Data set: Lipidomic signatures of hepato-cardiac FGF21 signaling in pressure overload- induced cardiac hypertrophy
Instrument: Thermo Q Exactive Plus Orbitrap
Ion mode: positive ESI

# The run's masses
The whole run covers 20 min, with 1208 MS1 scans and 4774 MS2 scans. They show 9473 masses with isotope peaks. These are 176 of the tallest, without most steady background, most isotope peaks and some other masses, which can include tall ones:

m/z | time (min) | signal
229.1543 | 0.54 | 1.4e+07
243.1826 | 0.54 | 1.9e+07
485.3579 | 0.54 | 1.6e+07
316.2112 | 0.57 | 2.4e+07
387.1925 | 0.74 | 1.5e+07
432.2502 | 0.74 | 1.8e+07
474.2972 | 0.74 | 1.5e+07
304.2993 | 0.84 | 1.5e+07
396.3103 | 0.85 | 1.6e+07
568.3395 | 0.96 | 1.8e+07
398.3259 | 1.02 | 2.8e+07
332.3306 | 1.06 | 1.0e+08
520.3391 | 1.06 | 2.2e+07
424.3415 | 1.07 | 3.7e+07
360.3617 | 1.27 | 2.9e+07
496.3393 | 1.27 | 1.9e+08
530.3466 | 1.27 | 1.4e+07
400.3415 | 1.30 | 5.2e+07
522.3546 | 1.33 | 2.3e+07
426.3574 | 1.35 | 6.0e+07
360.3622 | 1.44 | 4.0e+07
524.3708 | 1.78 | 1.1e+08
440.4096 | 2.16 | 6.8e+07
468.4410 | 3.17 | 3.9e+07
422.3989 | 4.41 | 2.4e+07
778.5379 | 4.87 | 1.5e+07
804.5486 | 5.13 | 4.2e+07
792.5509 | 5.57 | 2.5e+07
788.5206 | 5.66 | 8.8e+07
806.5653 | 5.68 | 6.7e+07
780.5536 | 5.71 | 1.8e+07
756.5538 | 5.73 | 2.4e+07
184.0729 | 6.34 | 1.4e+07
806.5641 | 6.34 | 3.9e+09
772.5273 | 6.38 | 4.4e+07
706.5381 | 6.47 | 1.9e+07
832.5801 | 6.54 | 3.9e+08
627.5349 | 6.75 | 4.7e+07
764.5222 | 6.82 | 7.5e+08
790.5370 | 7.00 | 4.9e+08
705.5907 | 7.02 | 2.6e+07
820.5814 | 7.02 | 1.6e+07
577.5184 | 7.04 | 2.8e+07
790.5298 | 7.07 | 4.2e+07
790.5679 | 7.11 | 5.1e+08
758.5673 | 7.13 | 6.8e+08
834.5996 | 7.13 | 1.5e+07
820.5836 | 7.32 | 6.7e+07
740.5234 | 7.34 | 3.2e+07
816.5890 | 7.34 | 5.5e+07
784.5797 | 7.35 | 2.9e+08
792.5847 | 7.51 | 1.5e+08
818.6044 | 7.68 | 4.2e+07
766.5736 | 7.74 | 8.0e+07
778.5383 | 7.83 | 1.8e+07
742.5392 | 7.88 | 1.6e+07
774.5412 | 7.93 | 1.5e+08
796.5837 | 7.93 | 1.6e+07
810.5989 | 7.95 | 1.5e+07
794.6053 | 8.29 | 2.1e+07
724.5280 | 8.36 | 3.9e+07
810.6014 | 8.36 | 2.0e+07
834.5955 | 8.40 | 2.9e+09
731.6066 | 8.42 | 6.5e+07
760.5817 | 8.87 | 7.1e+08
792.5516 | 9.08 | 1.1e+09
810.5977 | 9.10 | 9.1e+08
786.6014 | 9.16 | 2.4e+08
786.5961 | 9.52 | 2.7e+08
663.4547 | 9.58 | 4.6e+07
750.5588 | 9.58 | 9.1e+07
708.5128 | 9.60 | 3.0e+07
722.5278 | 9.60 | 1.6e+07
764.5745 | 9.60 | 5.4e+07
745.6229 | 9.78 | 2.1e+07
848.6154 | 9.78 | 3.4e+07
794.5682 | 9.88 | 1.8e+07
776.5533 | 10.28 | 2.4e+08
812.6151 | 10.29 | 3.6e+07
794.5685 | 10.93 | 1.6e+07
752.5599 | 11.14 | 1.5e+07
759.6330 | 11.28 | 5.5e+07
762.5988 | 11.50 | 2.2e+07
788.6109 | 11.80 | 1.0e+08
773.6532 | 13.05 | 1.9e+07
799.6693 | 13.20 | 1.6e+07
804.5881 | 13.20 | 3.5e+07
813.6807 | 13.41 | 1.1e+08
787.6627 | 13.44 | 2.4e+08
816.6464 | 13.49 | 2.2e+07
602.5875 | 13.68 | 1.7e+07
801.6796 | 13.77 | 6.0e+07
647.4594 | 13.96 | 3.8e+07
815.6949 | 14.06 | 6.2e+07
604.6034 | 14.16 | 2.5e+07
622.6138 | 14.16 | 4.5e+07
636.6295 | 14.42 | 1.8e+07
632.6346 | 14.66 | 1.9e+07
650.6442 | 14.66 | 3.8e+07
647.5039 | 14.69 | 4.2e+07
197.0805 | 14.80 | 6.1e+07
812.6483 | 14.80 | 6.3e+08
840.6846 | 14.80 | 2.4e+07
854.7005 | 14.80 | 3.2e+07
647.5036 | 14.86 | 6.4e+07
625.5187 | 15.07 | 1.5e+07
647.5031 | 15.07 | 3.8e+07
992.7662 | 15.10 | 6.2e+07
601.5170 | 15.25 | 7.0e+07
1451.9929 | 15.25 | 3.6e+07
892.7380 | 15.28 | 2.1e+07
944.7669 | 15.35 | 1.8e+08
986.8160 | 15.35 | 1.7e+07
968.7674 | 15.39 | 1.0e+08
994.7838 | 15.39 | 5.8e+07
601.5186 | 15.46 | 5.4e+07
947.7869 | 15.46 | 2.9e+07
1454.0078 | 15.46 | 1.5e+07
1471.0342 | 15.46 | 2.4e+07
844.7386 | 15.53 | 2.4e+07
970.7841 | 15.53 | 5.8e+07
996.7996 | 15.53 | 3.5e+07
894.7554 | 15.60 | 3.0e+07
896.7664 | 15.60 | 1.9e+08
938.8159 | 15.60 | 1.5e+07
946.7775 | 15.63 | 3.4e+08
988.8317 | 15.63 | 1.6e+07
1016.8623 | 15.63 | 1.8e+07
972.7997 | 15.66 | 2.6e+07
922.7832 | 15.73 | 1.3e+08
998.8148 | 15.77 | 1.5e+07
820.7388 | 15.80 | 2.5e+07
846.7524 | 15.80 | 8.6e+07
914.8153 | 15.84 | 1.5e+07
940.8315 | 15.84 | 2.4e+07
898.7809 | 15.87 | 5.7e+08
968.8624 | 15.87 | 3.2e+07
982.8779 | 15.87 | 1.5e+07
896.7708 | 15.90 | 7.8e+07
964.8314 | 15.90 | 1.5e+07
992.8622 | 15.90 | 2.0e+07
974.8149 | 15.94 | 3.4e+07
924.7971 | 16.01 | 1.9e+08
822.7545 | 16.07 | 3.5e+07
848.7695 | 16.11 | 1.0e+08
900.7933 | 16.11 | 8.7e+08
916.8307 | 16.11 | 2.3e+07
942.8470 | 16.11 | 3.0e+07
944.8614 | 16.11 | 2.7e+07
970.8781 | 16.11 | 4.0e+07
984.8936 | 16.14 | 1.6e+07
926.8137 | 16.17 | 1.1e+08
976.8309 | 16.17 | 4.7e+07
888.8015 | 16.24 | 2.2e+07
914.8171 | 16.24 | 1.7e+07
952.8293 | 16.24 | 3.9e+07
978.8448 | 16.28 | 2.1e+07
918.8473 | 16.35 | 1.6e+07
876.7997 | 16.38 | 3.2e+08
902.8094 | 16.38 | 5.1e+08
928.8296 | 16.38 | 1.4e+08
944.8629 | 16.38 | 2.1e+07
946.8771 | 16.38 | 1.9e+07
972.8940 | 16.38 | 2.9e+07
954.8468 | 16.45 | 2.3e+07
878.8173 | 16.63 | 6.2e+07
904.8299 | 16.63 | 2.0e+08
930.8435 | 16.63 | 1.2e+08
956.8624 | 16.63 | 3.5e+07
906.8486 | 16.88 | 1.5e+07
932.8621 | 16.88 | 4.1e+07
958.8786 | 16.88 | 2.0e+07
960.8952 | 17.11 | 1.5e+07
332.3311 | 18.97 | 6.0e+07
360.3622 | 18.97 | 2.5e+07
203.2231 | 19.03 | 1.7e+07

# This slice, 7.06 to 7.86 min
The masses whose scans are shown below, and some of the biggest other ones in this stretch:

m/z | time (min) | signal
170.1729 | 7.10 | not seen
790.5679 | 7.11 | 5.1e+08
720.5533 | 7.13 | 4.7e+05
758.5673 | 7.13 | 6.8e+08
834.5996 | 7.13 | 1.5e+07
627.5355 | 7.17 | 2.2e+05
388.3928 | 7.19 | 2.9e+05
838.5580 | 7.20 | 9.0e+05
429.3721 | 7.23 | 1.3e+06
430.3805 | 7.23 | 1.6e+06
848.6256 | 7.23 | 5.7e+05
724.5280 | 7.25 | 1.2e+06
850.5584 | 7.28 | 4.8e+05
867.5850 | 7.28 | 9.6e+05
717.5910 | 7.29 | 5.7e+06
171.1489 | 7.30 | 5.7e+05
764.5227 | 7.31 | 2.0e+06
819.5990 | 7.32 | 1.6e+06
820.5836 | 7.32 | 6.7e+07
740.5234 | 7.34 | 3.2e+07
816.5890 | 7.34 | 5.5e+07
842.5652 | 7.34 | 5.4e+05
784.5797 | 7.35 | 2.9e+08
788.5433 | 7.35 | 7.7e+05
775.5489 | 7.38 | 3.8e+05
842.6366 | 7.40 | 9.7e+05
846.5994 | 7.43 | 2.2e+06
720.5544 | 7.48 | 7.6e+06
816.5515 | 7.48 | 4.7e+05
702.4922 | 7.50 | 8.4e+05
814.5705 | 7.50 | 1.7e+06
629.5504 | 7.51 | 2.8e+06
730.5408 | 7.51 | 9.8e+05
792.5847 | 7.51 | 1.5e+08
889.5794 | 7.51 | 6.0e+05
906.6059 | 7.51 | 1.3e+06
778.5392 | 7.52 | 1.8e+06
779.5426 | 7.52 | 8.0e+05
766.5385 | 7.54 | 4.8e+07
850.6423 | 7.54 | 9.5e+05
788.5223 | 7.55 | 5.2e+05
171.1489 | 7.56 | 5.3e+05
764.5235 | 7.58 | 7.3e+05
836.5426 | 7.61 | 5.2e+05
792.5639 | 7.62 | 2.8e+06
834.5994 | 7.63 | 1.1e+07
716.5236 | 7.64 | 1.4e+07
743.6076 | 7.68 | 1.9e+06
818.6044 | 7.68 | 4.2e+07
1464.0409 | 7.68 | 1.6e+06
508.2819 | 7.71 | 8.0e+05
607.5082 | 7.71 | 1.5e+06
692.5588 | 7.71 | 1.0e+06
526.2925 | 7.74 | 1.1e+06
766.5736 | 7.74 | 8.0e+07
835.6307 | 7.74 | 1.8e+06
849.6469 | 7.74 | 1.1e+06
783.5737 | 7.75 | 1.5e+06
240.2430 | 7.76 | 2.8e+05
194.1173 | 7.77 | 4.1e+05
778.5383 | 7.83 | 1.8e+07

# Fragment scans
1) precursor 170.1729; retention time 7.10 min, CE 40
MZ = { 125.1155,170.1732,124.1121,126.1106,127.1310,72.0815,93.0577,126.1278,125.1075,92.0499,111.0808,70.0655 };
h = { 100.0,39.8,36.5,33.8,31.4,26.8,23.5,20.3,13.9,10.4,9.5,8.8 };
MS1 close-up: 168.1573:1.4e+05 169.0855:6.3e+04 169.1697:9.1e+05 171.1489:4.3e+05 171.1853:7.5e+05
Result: Composition C10H21N2+; not identified further. What was isolated is the M+1 isotope of that ion.

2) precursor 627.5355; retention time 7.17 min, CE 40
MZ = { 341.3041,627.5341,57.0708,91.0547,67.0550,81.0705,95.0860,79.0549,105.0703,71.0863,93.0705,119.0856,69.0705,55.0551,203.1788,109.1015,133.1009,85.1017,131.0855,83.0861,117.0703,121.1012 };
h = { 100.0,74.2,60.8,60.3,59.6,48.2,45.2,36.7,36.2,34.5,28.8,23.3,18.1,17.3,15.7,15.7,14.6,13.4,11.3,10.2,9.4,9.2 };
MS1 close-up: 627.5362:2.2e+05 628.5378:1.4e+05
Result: Ion formula probably C41H71O4+.
Peak assignments:
- 55.0551 = C4H7+
- 57.0708 = C4H9+
- 67.0550 = C5H7+
- 69.0705 = C5H9+
- 71.0863 = C5H11+
- 79.0549 = C6H7+
- 81.0705 = C6H9+
- 83.0861 = C6H11+
- 85.1017 = C6H13+
- 91.0547 = C7H7+
- 93.0705 = C7H9+
- 95.0860 = C7H11+
- 105.0703 = C8H9+
- 109.1015 = C8H13+
- 117.0703 = C9H9+
- 119.0856 = C9H11+
- 121.1012 = C9H13+
- 131.0855 = C10H11+
- 133.1009 = C10H13+
- 627.5341 = precursor

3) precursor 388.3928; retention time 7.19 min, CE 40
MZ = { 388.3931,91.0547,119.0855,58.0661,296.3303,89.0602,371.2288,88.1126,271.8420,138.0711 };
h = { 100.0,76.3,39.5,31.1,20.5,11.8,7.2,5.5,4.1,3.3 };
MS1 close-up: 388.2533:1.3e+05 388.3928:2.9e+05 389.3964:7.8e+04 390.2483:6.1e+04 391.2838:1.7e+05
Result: [M]+ of C27H50N; probably N-Benzyldimethylstearyl ammonium, CCCCCCCCCCCCCCCCCC[N+](C)(C)Cc1ccccc1 or a near isomer. Likely class: Benzene and substituted derivatives.
Peak assignments:
- 58.0661 = C3H8N+
- 88.1126 = C5H14N+
- 91.0547 = C7H7+
- 119.0855 = C9H11+
- 388.3931 = precursor

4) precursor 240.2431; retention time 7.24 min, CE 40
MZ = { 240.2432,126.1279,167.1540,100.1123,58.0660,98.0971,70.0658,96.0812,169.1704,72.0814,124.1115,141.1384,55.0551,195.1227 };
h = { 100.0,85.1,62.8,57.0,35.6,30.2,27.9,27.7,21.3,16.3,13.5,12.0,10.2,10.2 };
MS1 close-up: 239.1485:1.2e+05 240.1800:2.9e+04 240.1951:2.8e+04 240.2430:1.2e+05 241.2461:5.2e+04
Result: Low-mass fragments fit 169.1704 C10H21N2+, 167.1540 C10H19N2+, 141.1384 C8H17N2+, 126.1279 C8H16N+, 100.1123 C6H14N+, 98.0971 C6H12N+, 96.0812 C6H10N+, 72.0814 C4H10N+, 70.0658 C4H8N+, 58.0660 C3H8N+, 55.0551 C4H7+. Commonly read as 70.0658 (proline immonium), though other structures fit. No formula scored well. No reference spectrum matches.

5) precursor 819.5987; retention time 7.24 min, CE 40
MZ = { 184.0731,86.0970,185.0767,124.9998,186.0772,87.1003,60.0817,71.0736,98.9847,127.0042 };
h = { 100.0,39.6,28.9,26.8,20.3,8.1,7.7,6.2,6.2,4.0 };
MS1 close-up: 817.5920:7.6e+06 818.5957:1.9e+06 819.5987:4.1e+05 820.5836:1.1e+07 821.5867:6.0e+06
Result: Low-mass fragments fit 86.0970 C5H12N+, 60.0817 C3H10N+. No formula scored well. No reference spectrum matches.

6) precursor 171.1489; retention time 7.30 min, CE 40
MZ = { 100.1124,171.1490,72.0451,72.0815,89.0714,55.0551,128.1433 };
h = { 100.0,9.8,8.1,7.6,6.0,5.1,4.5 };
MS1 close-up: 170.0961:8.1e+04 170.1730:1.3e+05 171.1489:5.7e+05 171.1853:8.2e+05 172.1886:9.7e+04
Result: C9H19N2O+; most likely C9H18N2O as [M+H]+. No structure assigned. The spectrum may be mixed.
Structure candidates for C9H18N2O [M+H]+, most likely first:
- 2-amino-N-cyclohexylpropanamide, CC(N)C(=O)NC1CCCCC1 21%
- something else 79%
Peak assignments:
- 55.0551 = C4H7+
- 72.0451 = C3H6NO+ (C6H13N lost)
- 72.0815 = C4H10N+ (C5H9NO lost)
- 89.0714 = C3H9N2O+ (C6H10 lost)
- 100.1124 = C6H14N+ (C3H5NO lost)
- 128.1433 = C8H18N+ (HNCO lost)
- 171.1490 = precursor

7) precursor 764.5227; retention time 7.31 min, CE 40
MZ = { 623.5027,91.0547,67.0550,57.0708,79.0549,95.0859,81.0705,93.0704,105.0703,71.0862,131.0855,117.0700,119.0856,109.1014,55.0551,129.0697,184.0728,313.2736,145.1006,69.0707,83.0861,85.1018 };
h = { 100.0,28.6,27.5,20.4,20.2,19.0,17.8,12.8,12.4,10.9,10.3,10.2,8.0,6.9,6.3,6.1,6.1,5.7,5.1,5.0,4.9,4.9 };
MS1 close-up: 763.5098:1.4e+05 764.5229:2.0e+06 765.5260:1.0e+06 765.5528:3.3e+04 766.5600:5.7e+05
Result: Composition C43H75NO8P+; not identified further.
Peak assignments:
- 55.0551 = C4H7+
- 57.0708 = C4H9+
- 67.0550 = C5H7+
- 69.0707 = C5H9+
- 71.0862 = C5H11+
- 79.0549 = C6H7+
- 81.0705 = C6H9+
- 83.0861 = C6H11+
- 85.1018 = C6H13+
- 91.0547 = C7H7+
- 93.0704 = C7H9+
- 95.0859 = C7H11+
- 105.0703 = C8H9+
- 109.1014 = C8H13+
- 117.0700 = C9H9+
- 119.0856 = C9H11+
- 129.0697 = C10H9+
- 131.0855 = C10H11+
- 313.2736 = C19H37O3+

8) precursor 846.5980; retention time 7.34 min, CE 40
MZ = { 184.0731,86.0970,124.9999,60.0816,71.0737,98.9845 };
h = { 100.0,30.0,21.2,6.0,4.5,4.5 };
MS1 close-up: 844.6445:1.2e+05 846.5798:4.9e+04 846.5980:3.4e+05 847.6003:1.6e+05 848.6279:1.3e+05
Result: Ion formula probably C49H85NO8P+.
Peak assignments:
- 60.0816 = C3H10N+
- 86.0970 = C5H12N+
- 98.9845 = H4O4P+
- 124.9999 = C2H6O4P+
- 184.0731 = C5H15NO4P+

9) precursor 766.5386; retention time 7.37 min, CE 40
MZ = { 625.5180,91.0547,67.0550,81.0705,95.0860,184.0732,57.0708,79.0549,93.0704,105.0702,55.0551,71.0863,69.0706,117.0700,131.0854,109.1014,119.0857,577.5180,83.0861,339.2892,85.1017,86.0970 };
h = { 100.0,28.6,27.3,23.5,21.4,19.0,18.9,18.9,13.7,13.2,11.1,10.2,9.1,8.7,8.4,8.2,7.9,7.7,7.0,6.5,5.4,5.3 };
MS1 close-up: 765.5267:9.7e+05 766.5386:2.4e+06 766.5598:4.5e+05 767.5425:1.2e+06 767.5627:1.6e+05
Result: Composition C43H77NO8P+; not identified further.
Peak assignments:
- 55.0551 = C4H7+
- 57.0708 = C4H9+
- 67.0550 = C5H7+
- 69.0706 = C5H9+
- 71.0863 = C5H11+
- 79.0549 = C6H7+
- 81.0705 = C6H9+
- 83.0861 = C6H11+
- 85.1017 = C6H13+
- 86.0970 = C5H12N+
- 91.0547 = C7H7+
- 93.0704 = C7H9+
- 95.0860 = C7H11+
- 105.0702 = C8H9+
- 109.1014 = C8H13+
- 117.0700 = C9H9+
- 119.0857 = C9H11+
- 131.0854 = C10H11+
- 184.0732 = C5H15NO4P+
- 339.2892 = C21H39O3+
- 577.5180 = C37H69O4+

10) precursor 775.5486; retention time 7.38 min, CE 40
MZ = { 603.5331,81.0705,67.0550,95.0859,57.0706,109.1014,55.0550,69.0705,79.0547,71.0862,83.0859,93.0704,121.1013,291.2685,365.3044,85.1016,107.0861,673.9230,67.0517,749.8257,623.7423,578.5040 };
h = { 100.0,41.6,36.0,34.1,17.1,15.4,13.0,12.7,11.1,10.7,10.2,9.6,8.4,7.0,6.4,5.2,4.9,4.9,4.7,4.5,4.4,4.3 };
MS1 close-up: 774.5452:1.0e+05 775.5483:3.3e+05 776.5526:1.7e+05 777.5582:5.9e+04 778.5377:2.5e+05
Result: Ion formula probably C42H80O10P+.
Peak assignments:
- 55.0550 = C4H7+
- 57.0706 = C4H9+
- 67.0550 = C5H7+
- 69.0705 = C5H9+
- 71.0862 = C5H11+
- 79.0547 = C6H7+
- 81.0705 = C6H9+
- 83.0859 = C6H11+
- 85.1016 = C6H13+
- 93.0704 = C7H9+
- 95.0859 = C7H11+
- 107.0861 = C8H11+
- 109.1014 = C8H13+
- 121.1013 = C9H13+
- 291.2685 = C20H35O+
- 365.3044 = C23H41O3+

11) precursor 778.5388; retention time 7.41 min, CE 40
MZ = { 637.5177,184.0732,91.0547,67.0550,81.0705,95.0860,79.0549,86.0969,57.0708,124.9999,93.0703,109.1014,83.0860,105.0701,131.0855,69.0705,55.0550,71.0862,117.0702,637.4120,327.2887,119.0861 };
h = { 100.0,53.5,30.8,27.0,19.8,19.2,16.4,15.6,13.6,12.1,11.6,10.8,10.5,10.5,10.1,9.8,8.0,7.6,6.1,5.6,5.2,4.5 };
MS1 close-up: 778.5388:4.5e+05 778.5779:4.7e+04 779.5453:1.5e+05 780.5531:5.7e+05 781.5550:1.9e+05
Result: Composition C44H77NO8P+; not identified further. Likely class: Glycerophospholipids.
Peak assignments:
- 55.0550 = C4H7+
- 57.0708 = C4H9+
- 67.0550 = C5H7+
- 69.0705 = C5H9+
- 71.0862 = C5H11+
- 79.0549 = C6H7+
- 81.0705 = C6H9+
- 83.0860 = C6H11+
- 86.0969 = C5H12N+
- 91.0547 = C7H7+
- 93.0703 = C7H9+
- 95.0860 = C7H11+
- 105.0701 = C8H9+
- 109.1014 = C8H13+
- 117.0702 = C9H9+
- 119.0861 = C9H11+
- 124.9999 = C2H6O4P+
- 131.0855 = C10H11+
- 184.0732 = C5H15NO4P+
- 327.2887 = C20H39O3+

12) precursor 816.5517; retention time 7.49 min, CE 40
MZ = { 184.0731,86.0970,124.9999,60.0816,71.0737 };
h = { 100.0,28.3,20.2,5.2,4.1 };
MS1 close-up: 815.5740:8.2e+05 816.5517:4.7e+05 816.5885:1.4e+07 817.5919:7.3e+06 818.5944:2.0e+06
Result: Low-mass fragments fit 86.0970 C5H12N+, 60.0816 C3H10N+. No formula scored well. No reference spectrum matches. The spectrum may be mixed.

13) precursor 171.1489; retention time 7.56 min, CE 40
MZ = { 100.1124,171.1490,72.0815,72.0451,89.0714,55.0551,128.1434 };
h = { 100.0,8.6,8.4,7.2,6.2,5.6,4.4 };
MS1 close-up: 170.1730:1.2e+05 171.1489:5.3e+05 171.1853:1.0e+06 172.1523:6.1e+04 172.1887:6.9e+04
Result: C9H19N2O+; most likely C9H18N2O as [M+H]+. No structure assigned. The spectrum may be mixed.
Structure candidates for C9H18N2O [M+H]+, most likely first:
- 2-amino-N-cyclohexylpropanamide, CC(N)C(=O)NC1CCCCC1 21%
- something else 79%
Peak assignments:
- 55.0551 = C4H7+
- 72.0451 = C3H6NO+ (C6H13N lost)
- 72.0815 = C4H10N+ (C5H9NO lost)
- 89.0714 = C3H9N2O+ (C6H10 lost)
- 100.1124 = C6H14N+ (C3H5NO lost)
- 128.1434 = C8H18N+ (HNCO lost)
- 171.1490 = precursor

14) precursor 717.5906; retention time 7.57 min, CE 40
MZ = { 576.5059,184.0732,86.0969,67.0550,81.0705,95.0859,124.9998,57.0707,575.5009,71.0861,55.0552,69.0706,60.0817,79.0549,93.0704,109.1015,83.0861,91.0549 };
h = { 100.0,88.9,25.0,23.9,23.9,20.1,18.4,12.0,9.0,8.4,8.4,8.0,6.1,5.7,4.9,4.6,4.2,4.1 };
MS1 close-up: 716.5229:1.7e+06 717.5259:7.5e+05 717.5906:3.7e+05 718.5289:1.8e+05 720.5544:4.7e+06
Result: Likely the lipid SM 35:1;O2 (C40H81N2O6P, [M+H]+). The spectrum may be mixed.
Peak assignments:
- 55.0552 = C4H7+
- 57.0707 = C4H9+
- 60.0817 = C3H10N+
- 67.0550 = C5H7+
- 69.0706 = C5H9+
- 71.0861 = C5H11+
- 79.0549 = C6H7+
- 81.0705 = C6H9+
- 83.0861 = C6H11+
- 86.0969 = C5H12N+
- 91.0549 = C7H7+
- 93.0704 = C7H9+
- 95.0859 = C7H11+
- 109.1015 = C8H13+
- 124.9998 = C2H6O4P+
- 184.0732 = C5H15NO4P+

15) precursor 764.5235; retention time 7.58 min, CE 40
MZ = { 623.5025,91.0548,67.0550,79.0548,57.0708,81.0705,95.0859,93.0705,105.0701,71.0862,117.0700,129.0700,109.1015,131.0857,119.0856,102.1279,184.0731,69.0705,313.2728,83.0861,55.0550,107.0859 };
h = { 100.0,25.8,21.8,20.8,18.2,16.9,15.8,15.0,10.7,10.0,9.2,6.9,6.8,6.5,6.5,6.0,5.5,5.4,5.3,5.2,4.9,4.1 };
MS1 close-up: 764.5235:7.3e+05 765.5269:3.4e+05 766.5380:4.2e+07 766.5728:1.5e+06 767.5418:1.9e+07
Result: Composition C43H75NO8P+; not identified further.
Peak assignments:
- 55.0550 = C4H7+
- 57.0708 = C4H9+
- 67.0550 = C5H7+
- 69.0705 = C5H9+
- 71.0862 = C5H11+
- 79.0548 = C6H7+
- 81.0705 = C6H9+
- 83.0861 = C6H11+
- 91.0548 = C7H7+
- 93.0705 = C7H9+
- 95.0859 = C7H11+
- 102.1279 = C6H16N+
- 105.0701 = C8H9+
- 107.0859 = C8H11+
- 109.1015 = C8H13+
- 117.0700 = C9H9+
- 119.0856 = C9H11+
- 129.0700 = C10H9+
- 131.0857 = C10H11+
- 184.0731 = C5H15NO4P+

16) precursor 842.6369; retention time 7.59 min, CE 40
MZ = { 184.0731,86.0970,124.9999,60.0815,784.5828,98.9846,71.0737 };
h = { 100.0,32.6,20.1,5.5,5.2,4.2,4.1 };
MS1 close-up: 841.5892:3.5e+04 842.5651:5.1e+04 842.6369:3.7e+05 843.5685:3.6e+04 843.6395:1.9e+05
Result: Low-mass fragments fit 86.0970 C5H12N+, 60.0815 C3H10N+. No formula scored well. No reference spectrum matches.

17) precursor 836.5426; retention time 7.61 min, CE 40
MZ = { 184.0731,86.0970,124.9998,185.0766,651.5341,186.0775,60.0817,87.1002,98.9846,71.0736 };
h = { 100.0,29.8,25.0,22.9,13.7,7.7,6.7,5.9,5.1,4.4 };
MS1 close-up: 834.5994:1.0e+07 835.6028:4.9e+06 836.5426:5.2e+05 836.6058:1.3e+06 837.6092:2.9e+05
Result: C46H79NO10P+; most likely C46H78NO10P as [M+H]+. No structure assigned. Likely class: Glycerophospholipids. A better scan would help confirm this. The spectrum may be mixed.
Peak assignments:
- 60.0817 = C3H10N+
- 86.0970 = C5H12N+
- 98.9846 = H4O4P+
- 124.9998 = C2H6O4P+
- 184.0731 = C5H15NO4P+

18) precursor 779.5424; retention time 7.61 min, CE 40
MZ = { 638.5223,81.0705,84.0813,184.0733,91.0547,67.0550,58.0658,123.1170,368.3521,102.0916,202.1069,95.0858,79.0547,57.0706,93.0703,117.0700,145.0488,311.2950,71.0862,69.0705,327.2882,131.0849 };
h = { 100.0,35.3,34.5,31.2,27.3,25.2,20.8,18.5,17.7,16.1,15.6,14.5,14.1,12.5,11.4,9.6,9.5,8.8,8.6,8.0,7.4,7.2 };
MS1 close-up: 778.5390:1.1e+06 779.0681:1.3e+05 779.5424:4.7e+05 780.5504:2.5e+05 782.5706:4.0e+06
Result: Ion formula probably C44H77NO8P+. What was isolated is the M+1 isotope of that ion.

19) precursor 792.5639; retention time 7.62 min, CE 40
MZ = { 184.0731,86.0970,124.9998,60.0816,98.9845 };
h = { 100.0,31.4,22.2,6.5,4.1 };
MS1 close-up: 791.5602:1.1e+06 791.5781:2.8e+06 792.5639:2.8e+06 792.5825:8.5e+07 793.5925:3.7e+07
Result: Low-mass fragments fit 86.0970 C5H12N+, 60.0816 C3H10N+. No formula scored well. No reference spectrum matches. The spectrum may be mixed.

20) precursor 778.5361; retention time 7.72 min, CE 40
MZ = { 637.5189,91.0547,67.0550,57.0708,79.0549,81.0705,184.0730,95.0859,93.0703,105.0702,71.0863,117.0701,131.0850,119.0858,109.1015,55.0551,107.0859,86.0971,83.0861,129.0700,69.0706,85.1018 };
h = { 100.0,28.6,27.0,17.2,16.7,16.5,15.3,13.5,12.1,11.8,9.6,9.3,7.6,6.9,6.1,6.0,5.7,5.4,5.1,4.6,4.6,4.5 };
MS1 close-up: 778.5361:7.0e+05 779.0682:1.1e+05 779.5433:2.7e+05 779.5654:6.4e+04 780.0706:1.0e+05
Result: Composition C44H77NO8P+; not identified further.
Peak assignments:
- 55.0551 = C4H7+
- 57.0708 = C4H9+
- 67.0550 = C5H7+
- 69.0706 = C5H9+
- 71.0863 = C5H11+
- 79.0549 = C6H7+
- 81.0705 = C6H9+
- 83.0861 = C6H11+
- 85.1018 = C6H13+
- 86.0971 = C5H12N+
- 91.0547 = C7H7+
- 93.0703 = C7H9+
- 95.0859 = C7H11+
- 105.0702 = C8H9+
- 107.0859 = C8H11+
- 109.1015 = C8H13+
- 117.0701 = C9H9+
- 119.0858 = C9H11+
- 129.0700 = C10H9+
- 131.0850 = C10H11+
- 184.0730 = C5H15NO4P+

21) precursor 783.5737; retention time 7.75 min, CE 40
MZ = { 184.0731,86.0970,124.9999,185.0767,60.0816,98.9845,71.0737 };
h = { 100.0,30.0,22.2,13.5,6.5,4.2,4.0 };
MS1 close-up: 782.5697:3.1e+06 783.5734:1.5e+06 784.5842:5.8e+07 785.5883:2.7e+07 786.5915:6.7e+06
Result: Low-mass fragments fit 86.0970 C5H12N+, 60.0816 C3H10N+. No formula scored well. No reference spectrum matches.

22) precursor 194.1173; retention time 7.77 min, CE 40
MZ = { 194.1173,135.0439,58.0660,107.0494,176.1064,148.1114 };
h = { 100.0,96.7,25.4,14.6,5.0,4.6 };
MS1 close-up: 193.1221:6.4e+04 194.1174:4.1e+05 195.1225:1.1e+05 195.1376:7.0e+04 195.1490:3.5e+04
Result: [M]+ of C11H16NO2; best candidate, uncertain: (4-carboxyphenyl)methyl-trimethylazanium, C[N+](C)(C)Cc1ccc(C(=O)O)cc1.
Structure candidates for C11H16NO2 [M]+, most likely first:
- (4-carboxyphenyl)methyl-trimethylazanium, C[N+](C)(C)Cc1ccc(C(=O)O)cc1 57%
- (3-carboxyphenyl)methyl-trimethylazanium, C[N+](C)(C)Cc1cccc(C(=O)O)c1 6%
- something else 37%
Peak assignments:
- 58.0660 = C3H8N+
- 107.0494 = C7H7O+ (C4H9NO lost)
- 135.0439 = C8H7O2+ (C3H9N lost)
- 194.1173 = precursor

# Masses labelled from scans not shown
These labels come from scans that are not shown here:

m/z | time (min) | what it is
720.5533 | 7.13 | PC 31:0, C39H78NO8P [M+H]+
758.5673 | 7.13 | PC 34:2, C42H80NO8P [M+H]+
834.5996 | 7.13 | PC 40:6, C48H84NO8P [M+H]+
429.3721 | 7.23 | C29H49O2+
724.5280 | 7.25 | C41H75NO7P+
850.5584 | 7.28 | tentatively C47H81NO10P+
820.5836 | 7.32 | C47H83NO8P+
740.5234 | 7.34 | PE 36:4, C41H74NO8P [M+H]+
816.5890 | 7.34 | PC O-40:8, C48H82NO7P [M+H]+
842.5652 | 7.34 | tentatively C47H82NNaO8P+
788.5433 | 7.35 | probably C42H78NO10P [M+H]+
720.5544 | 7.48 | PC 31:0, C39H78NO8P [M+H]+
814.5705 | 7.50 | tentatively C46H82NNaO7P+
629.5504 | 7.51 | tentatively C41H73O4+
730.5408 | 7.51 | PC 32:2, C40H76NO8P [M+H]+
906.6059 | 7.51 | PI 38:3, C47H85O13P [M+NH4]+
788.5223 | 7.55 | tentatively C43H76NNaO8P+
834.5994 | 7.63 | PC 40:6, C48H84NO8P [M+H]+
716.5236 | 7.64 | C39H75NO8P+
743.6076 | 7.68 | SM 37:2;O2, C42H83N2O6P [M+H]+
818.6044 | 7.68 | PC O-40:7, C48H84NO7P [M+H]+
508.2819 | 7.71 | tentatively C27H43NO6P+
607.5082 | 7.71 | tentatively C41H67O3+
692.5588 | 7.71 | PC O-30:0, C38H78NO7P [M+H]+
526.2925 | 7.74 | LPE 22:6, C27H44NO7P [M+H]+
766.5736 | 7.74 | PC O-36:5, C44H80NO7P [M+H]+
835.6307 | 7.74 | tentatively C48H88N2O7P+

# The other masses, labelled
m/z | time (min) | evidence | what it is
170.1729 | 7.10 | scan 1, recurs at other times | perhaps an isotope peak of C10H21N2+ (not in the survey scan, so doubtful) (perhaps background, or a peak's tail)
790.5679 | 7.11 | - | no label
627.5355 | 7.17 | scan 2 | tentatively C41H71O4+
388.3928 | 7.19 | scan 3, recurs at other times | likely N-Benzyldimethylstearyl ammonium or an isomer, C27H50N [M]+, usually a lab contaminant (perhaps background, or a peak's tail)
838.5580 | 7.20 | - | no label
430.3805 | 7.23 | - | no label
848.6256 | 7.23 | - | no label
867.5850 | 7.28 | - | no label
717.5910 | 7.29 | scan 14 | likely SM 35:1;O2, C40H81N2O6P [M+H]+ (the spectrum may be mixed)
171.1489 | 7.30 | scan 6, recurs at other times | probably C9H18N2O [M+H]+ (the spectrum may be mixed) (perhaps background, or a peak's tail)
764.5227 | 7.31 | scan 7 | C43H75NO8P+
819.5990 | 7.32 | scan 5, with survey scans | probably an isotope peak of 816.5890
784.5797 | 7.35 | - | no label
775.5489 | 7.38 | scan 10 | tentatively C42H80O10P+
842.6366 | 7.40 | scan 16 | no label
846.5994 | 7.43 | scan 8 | tentatively C49H85NO8P+
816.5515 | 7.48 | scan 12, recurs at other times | no label (perhaps background, or a peak's tail)
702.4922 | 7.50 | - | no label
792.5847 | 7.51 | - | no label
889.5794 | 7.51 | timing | probably [M+H]+ of the molecule that gives 906.6059 (PI 38:3)
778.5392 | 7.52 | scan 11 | C44H77NO8P+
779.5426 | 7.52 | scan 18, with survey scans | probably an isotope peak of 778.5392
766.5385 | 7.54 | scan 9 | C43H77NO8P+
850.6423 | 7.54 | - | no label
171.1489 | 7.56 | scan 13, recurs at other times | probably C9H18N2O [M+H]+ (the spectrum may be mixed) (perhaps background, or a peak's tail)
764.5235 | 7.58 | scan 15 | C43H75NO8P+
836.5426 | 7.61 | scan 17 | probably C46H78NO10P [M+H]+ (the spectrum may be mixed)
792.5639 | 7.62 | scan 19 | no label
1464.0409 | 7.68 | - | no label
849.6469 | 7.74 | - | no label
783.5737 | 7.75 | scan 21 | no label
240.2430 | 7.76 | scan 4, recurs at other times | no label (perhaps background, or a peak's tail)
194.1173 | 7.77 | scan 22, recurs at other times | tentatively (4-carboxyphenyl)methyl-trimethylazanium, C11H16NO2 [M]+, usually a lab contaminant (perhaps background, or a peak's tail)
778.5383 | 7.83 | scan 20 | C44H77NO8P+

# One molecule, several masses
- At 7.51 min, 2 masses probably come from one molecule, PI 38:3 (C47H85O13P): 906.6059 [M+NH4]+ and 889.5794 [M+H]+.